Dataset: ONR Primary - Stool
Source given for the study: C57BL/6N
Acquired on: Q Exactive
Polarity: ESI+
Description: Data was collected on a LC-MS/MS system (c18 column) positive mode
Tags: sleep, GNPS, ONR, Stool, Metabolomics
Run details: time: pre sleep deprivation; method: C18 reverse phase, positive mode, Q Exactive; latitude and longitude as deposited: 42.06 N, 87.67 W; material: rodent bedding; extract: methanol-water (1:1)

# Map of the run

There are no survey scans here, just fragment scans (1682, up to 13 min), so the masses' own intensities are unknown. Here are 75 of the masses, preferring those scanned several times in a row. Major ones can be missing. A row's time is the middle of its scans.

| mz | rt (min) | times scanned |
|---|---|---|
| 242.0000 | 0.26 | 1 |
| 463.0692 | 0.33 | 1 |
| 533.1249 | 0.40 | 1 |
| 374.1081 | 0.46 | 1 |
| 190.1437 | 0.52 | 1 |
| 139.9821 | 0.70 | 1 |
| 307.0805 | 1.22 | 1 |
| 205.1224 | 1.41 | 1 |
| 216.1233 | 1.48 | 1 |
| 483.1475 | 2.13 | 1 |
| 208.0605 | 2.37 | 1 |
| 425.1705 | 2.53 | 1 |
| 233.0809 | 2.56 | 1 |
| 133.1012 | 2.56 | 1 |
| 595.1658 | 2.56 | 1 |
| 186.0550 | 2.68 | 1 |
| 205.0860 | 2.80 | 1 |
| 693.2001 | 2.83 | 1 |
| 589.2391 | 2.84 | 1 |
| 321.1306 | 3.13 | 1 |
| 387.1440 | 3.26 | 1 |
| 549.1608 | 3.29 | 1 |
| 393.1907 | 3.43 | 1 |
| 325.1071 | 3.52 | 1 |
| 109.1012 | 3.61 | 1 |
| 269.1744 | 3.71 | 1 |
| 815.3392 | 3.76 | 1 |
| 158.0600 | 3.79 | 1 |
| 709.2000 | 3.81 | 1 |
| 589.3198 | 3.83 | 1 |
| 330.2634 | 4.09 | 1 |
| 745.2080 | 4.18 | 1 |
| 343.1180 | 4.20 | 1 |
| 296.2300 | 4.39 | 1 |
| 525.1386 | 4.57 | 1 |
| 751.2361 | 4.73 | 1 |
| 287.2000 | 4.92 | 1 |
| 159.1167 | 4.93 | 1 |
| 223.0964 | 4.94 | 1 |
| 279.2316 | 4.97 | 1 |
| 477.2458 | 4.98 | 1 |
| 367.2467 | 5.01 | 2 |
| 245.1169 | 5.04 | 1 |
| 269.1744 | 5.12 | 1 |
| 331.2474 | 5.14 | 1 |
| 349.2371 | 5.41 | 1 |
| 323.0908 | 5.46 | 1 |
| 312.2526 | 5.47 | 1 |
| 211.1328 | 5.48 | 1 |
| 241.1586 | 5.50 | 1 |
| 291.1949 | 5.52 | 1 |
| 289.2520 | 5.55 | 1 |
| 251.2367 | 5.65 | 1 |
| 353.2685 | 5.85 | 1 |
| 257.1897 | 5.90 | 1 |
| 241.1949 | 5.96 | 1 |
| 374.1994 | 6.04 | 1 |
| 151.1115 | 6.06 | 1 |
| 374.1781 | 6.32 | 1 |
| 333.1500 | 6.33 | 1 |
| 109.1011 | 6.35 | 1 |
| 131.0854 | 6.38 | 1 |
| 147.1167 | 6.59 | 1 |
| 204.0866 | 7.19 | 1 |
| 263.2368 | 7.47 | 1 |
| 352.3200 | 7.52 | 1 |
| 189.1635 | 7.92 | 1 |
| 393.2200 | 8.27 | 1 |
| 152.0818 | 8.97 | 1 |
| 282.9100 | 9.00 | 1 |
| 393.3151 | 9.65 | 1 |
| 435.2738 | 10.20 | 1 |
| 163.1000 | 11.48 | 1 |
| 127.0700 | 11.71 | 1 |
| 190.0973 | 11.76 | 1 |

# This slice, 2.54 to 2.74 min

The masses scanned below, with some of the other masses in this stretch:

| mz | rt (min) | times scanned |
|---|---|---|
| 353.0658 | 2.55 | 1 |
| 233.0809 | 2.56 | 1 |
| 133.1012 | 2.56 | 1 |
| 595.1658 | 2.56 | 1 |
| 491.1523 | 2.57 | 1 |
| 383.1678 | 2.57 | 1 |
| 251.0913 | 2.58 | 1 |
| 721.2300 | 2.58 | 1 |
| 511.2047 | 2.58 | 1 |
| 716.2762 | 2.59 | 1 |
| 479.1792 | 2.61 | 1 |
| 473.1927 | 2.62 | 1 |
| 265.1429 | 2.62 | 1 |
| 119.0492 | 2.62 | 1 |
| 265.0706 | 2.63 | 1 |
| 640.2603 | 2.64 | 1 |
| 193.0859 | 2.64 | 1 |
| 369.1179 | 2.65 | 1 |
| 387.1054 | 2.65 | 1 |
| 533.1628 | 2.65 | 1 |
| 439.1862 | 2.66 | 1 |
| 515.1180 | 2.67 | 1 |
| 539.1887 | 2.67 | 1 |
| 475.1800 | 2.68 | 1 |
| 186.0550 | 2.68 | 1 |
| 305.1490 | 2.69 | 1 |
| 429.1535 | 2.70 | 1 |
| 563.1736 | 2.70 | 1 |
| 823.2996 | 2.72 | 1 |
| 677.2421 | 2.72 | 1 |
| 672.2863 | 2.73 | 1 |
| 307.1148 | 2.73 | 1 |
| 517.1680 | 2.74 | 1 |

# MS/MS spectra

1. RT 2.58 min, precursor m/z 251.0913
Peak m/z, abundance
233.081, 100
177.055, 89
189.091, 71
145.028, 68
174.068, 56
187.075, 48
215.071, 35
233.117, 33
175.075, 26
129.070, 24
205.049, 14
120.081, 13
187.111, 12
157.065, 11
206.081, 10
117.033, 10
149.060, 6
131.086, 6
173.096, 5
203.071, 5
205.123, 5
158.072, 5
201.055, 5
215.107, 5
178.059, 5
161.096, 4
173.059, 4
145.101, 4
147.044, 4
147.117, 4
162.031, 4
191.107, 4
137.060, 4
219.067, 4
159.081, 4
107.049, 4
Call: Precursor ion composition C13H15O5+; no structure assigned.
Annotated peaks:
- 117.033 = C8H5O+ loss of C5H10O4
- 129.070 = C10H9+ loss of C3H6O5
- 131.086 = C10H11+ loss of C3H4O5
- 145.028 = C9H5O2+ loss of C4H10O3
- 145.101 = C11H13+ loss of C2H2O5
- 147.044 = C9H7O2+ loss of C4H8O3
- 149.060 = C9H9O2+ loss of C4H6O3
- 157.065 = C11H9O+ loss of C2H6O4
- 161.096 = C11H13O+ loss of C2H2O4
- 173.059 = C11H9O2+ loss of C2H6O3
- 173.096 = C12H13O+ loss of CH2O4
- 174.068 = C11H10O2+•
- 175.075 = C11H11O2+ loss of C2H4O3
- 177.055 = C10H9O3+ loss of C3H6O2
- 187.075 = C12H11O2+ loss of CH2O2 + H2O
- 189.091 = C12H13O2+ loss of CH2O3
- 201.055 = C12H9O3+
- 203.071 = C12H11O3+ loss of CH4O2
- 205.049 = C11H9O4+ loss of C2H6O
- 215.071 = C13H11O3+ loss of 2 H2O
- 233.081 = C13H13O4+ loss of H2O

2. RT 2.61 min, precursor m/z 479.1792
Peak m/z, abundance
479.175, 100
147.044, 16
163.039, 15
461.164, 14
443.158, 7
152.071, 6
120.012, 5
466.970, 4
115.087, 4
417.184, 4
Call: Mass differences fit 2 H2O to 443.158. Low-mass fragments fit 152.071 C8H10NO2+, 115.087 C5H11N2O+.

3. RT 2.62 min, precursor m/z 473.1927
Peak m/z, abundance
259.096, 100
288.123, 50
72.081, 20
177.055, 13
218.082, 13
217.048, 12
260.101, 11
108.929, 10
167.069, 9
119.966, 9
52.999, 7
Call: Best ion formula, uncertain: C24H29N2O8+. This scan alone may not settle the call.
Annotated peaks:
- 72.081 = C4H10N+
- 177.055 = C10H9O3+
- 218.082 = C12H12NO3+
- 259.096 = C15H15O4+
- 288.123 = C16H18NO4+ loss of C8H11NO4

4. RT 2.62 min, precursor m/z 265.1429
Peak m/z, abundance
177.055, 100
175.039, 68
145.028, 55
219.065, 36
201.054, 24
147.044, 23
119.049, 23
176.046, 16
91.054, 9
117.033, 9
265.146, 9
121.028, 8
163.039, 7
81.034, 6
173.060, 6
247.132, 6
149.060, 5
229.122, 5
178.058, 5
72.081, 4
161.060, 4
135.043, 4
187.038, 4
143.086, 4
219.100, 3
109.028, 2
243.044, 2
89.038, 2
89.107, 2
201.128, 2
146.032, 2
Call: C15H21O4+; most likely C15H20O4 as [M+H]+. No structure assigned.
Candidates for C15H20O4 [M+H]+, with the chance of each:
- methyl (E)-3-(4-butoxy-3-methoxyphenyl)prop-2-enoate, CCCCOc1ccc(C=CC(=O)OC)cc1OC, p=0.14
- CCC(C)COC(=O)C=Cc1ccc(O)c(OC)c1, p=0.08
- ethyl (E)-3-(3-methoxy-4-propoxyphenyl)prop-2-enoate, CCCOc1ccc(C=CC(=O)OCC)cc1OC, p=0.06
- COc1cc(C=CC(=O)OCCC(C)C)ccc1O, p=0.05
- pentyl 3-(4-hydroxy-3-methoxyphenyl)prop-2-enoate, CCCCCOC(=O)C=Cc1ccc(O)c(OC)c1, p=0.04
- not listed, p=0.63
Annotated peaks:
- 81.034 = C5H5O+ loss of C10H16O3
- 91.054 = C7H7+ loss of C8H14O4
- 117.033 = C8H5O+ loss of C7H16O3
- 119.049 = C8H7O+ loss of C7H14O3
- 121.028 = C7H5O2+ loss of C8H16O2
- 135.043 = C8H7O2+ loss of C7H14O2
- 145.028 = C9H5O2+
- 147.044 = C9H7O2+ loss of C6H14O2
- 149.060 = C9H9O2+ loss of C6H12O2
- 161.060 = C10H9O2+ loss of C5H12O2
- 163.039 = C9H7O3+ loss of C6H14O
- 176.046 = C10H8O3+•
- 177.055 = C10H9O3+ loss of C5H12O
- 229.122 = C15H17O2+ loss of 2 H2O
- 247.132 = C15H19O3+ loss of H2O
- 265.146 = precursor

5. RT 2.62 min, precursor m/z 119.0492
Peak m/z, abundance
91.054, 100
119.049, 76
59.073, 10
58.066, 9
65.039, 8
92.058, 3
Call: The ion is C8H7O+. May be an in-source fragment.
Annotated peaks:
- 65.039 = C5H5+ loss of C3H2O
- 91.054 = C7H7+ loss of CO
- 119.049 = precursor

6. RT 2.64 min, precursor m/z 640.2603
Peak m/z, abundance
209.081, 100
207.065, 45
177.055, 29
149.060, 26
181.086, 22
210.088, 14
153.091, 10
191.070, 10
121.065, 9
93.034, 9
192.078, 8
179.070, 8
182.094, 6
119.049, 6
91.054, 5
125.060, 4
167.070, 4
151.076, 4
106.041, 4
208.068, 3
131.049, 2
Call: Ranked ion formulas (unconfirmed): C30H42NO14+, score 0.70. Top candidate: [M+NH4]+ of C30H38O14. Under C30H42NO14+: fragment formulas: 209.081 C11H13O4+, 207.065 C11H11O4+, 191.070 C11H11O3+, 181.086 C10H13O3+, 179.070 C10H11O3+, 177.055 C10H9O3+, 167.070 C9H11O3+, 153.091 C9H13O2+, 151.076 C9H11O2+, 149.060 C9H9O2+, 125.060 C7H9O2+, 121.065 C8H9O+, 119.049 C8H7O+, 93.034 C6H5O+, 91.054 C7H7+.

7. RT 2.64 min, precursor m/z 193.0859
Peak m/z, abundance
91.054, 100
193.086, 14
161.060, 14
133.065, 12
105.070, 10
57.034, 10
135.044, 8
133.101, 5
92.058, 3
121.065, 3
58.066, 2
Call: The ion is C11H13O3+.
Annotated peaks:
- 57.034 = C3H5O+ loss of C8H8O2
- 91.054 = C7H7+ loss of C4H6O3
- 105.070 = C8H9+ loss of C3H4O3
- 133.065 = C9H9O+ loss of C2H4O2
- 135.044 = C8H7O2+ loss of C3H6O
- 161.060 = C10H9O2+ loss of CH4O
- 193.086 = precursor

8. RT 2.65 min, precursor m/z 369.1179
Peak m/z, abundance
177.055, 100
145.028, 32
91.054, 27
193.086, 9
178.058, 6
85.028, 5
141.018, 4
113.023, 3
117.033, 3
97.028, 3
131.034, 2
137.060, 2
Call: C17H21O9+; most likely C17H20O9 as [M+H]+. No structure assigned.
Candidates for C17H20O9 [M+H]+, with the chance of each:
- 3-O-Feruloylquinic acid, COc1cc(C=CC(=O)OC2CC(O)(C(=O)O)CC(O)C2O)ccc1O, p=0.05
- 4-Feruloylquinic acid, COc1cc(C=CC(=O)OC2C(O)CC(O)(C(=O)O)CC2O)ccc1O, p=0.05
- not listed, p=0.90
Annotated peaks:
- 85.028 = C4H5O2+
- 91.054 = C7H7+
- 141.018 = C6H5O4+
- 145.028 = C9H5O2+
- 177.055 = C10H9O3+ loss of C7H12O6
- 193.086 = C11H13O3+ loss of C6H8O6

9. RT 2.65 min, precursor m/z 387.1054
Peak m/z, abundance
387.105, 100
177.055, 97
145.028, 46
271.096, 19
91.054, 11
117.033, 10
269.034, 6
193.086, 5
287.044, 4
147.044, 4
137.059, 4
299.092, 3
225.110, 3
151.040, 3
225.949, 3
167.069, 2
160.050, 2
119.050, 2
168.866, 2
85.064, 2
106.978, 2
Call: C18H20NaO8+; most likely C18H20O8 as [M+Na]+. No structure assigned.
Annotated peaks:
- 91.054 = C7H7+
- 117.033 = C8H5O+
- 137.059 = C8H9O2+
- 145.028 = C9H5O2+
- 147.044 = C9H7O2+
- 177.055 = C10H9O3+
- 193.086 = C11H13O3+ loss of C7H7NaO5
- 271.096 = C16H15O4+ loss of C2H5NaO4
- 387.105 = precursor

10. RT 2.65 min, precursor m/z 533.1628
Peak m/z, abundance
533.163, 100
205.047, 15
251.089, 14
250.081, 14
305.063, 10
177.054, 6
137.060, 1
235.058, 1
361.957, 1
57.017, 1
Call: C24H30NaO12+; most likely C24H30O12 as [M+Na]+. No structure assigned.
Annotated peaks:
- 137.060 = C8H9O2+
- 177.054 = C10H9O3+
- 205.047 = C9H10NaO4+
- 235.058 = C10H12NaO5+
- 250.081 = C11H15NaO5+•
- 251.089 = C11H16NaO5+
- 305.063 = C13H14NaO7+
- 533.163 = precursor

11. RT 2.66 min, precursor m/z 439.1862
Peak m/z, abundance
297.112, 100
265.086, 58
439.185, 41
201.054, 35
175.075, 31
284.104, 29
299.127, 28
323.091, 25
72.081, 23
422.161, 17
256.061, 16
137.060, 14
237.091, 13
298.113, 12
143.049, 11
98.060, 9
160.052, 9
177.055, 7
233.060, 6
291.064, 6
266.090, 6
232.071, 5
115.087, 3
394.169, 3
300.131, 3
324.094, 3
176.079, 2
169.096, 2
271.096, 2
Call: Best ion formula, uncertain: C24H27N2O6+.
Annotated peaks:
- 72.081 = C4H10N+
- 98.060 = C5H8NO+
- 137.060 = C8H9O2+
- 143.049 = C10H7O+
- 175.075 = C11H11O2+
- 177.055 = C10H9O3+
- 201.054 = C12H9O3+
- 233.060 = C16H9O2+
- 237.091 = C16H13O2+
- 256.061 = C14H10NO4+ loss of C10H17NO2
- 265.086 = C17H13O3+ loss of C7H14N2O3
- 284.104 = C17H16O4+•
- 291.064 = C18H11O4+ loss of C6H16N2O2
- 297.112 = C18H17O4+ loss of C6H10N2O2
- 299.127 = C18H19O4+ loss of C6H8N2O2
- 323.091 = C19H15O5+ loss of C5H12N2O
- 422.161 = C24H24NO6+ loss of NH3
- 439.185 = precursor

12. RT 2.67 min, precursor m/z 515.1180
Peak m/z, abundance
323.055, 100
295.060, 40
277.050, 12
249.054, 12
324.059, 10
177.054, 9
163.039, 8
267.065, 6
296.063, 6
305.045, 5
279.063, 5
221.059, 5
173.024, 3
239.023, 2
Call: C25H23O12+; most likely C25H22O12 as [M+H]+. No structure assigned.
Annotated peaks:
- 163.039 = C9H7O3+
- 177.054 = C10H9O3+
- 221.059 = C15H9O2+
- 249.054 = C16H9O3+
- 267.065 = C16H11O4+
- 277.050 = C17H9O4+
- 295.060 = C17H11O5+
- 323.055 = C18H11O6+ loss of C7H12O6

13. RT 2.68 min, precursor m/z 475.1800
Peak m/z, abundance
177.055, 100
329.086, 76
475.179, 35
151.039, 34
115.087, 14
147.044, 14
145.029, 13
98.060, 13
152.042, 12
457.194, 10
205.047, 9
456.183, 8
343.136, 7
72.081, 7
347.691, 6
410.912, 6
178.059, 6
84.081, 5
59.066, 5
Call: Low-mass fragments fit 115.087 C5H11N2O+, 98.060 C5H8NO+, 84.081 C5H10N+, 72.081 C4H10N+.

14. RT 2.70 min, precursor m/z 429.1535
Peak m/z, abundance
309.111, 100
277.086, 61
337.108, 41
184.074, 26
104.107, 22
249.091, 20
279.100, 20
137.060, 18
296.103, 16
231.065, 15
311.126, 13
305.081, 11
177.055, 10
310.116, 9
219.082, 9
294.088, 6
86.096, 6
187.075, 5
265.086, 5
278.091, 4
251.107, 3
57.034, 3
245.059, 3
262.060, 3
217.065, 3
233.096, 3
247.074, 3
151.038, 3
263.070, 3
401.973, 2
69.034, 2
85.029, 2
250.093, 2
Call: Mass differences fit C6H12O6 to 249.091. Low-mass fragments fit 137.060 C8H9O2+, 104.107 C5H14NO+, 86.096 C5H12N+.

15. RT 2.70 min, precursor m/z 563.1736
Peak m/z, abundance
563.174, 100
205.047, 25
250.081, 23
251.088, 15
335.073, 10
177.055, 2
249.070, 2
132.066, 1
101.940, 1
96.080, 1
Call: C25H32NaO13+; most likely C25H32O13 as [M+Na]+. No structure assigned.
Annotated peaks:
- 177.055 = C10H9O3+
- 205.047 = C9H10NaO4+
- 250.081 = C11H15NaO5+•
- 251.088 = C11H16NaO5+
- 335.073 = C14H16NaO8+
- 563.174 = precursor

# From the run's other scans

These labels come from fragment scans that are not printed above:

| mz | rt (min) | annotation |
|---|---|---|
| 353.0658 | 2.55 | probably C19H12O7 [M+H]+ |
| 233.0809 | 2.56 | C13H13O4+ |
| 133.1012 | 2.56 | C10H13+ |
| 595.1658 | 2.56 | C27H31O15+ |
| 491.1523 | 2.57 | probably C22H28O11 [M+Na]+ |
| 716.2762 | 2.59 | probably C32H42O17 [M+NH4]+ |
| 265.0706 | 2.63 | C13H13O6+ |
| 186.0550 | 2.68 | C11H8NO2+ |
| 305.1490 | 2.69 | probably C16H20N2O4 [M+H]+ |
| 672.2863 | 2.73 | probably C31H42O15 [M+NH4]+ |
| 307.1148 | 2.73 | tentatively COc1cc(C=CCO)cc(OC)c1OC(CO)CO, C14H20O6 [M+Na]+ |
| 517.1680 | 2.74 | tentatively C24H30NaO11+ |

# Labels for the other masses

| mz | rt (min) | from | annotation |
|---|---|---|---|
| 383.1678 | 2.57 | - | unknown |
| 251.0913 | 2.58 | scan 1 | C13H15O5+ |
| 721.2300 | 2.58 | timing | probably [M+Na]+ of the molecule that gives 716.2762 (C32H42O17) |
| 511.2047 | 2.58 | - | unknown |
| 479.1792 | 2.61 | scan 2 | unknown |
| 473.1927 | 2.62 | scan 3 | tentatively C24H29N2O8+ |
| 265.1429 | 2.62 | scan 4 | probably C15H20O4 [M+H]+ |
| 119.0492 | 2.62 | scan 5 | C8H7O+ |
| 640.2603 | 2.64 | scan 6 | unknown |
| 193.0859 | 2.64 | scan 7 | C11H13O3+ |
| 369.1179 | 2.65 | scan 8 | probably C17H20O9 [M+H]+ |
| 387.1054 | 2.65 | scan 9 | probably C18H20O8 [M+Na]+ |
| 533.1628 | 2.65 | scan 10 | probably C24H30O12 [M+Na]+ |
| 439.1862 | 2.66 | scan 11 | tentatively C24H27N2O6+ |
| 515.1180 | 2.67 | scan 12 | probably C25H22O12 [M+H]+ |
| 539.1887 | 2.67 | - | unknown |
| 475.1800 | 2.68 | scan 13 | unknown |
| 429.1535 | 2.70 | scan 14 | unknown |
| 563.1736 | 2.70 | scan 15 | probably C25H32O13 [M+Na]+ |
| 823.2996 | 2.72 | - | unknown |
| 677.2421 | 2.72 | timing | probably [M+Na]+ of the molecule that gives 672.2863 (C31H42O15) |

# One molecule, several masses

- At 2.59 min, 2 masses probably come from one molecule, C32H42O17: 716.2762 [M+NH4]+ and 721.2300 [M+Na]+.
- At 2.73 min, 2 masses probably come from one molecule, C31H42O15: 672.2863 [M+NH4]+ and 677.2421 [M+Na]+.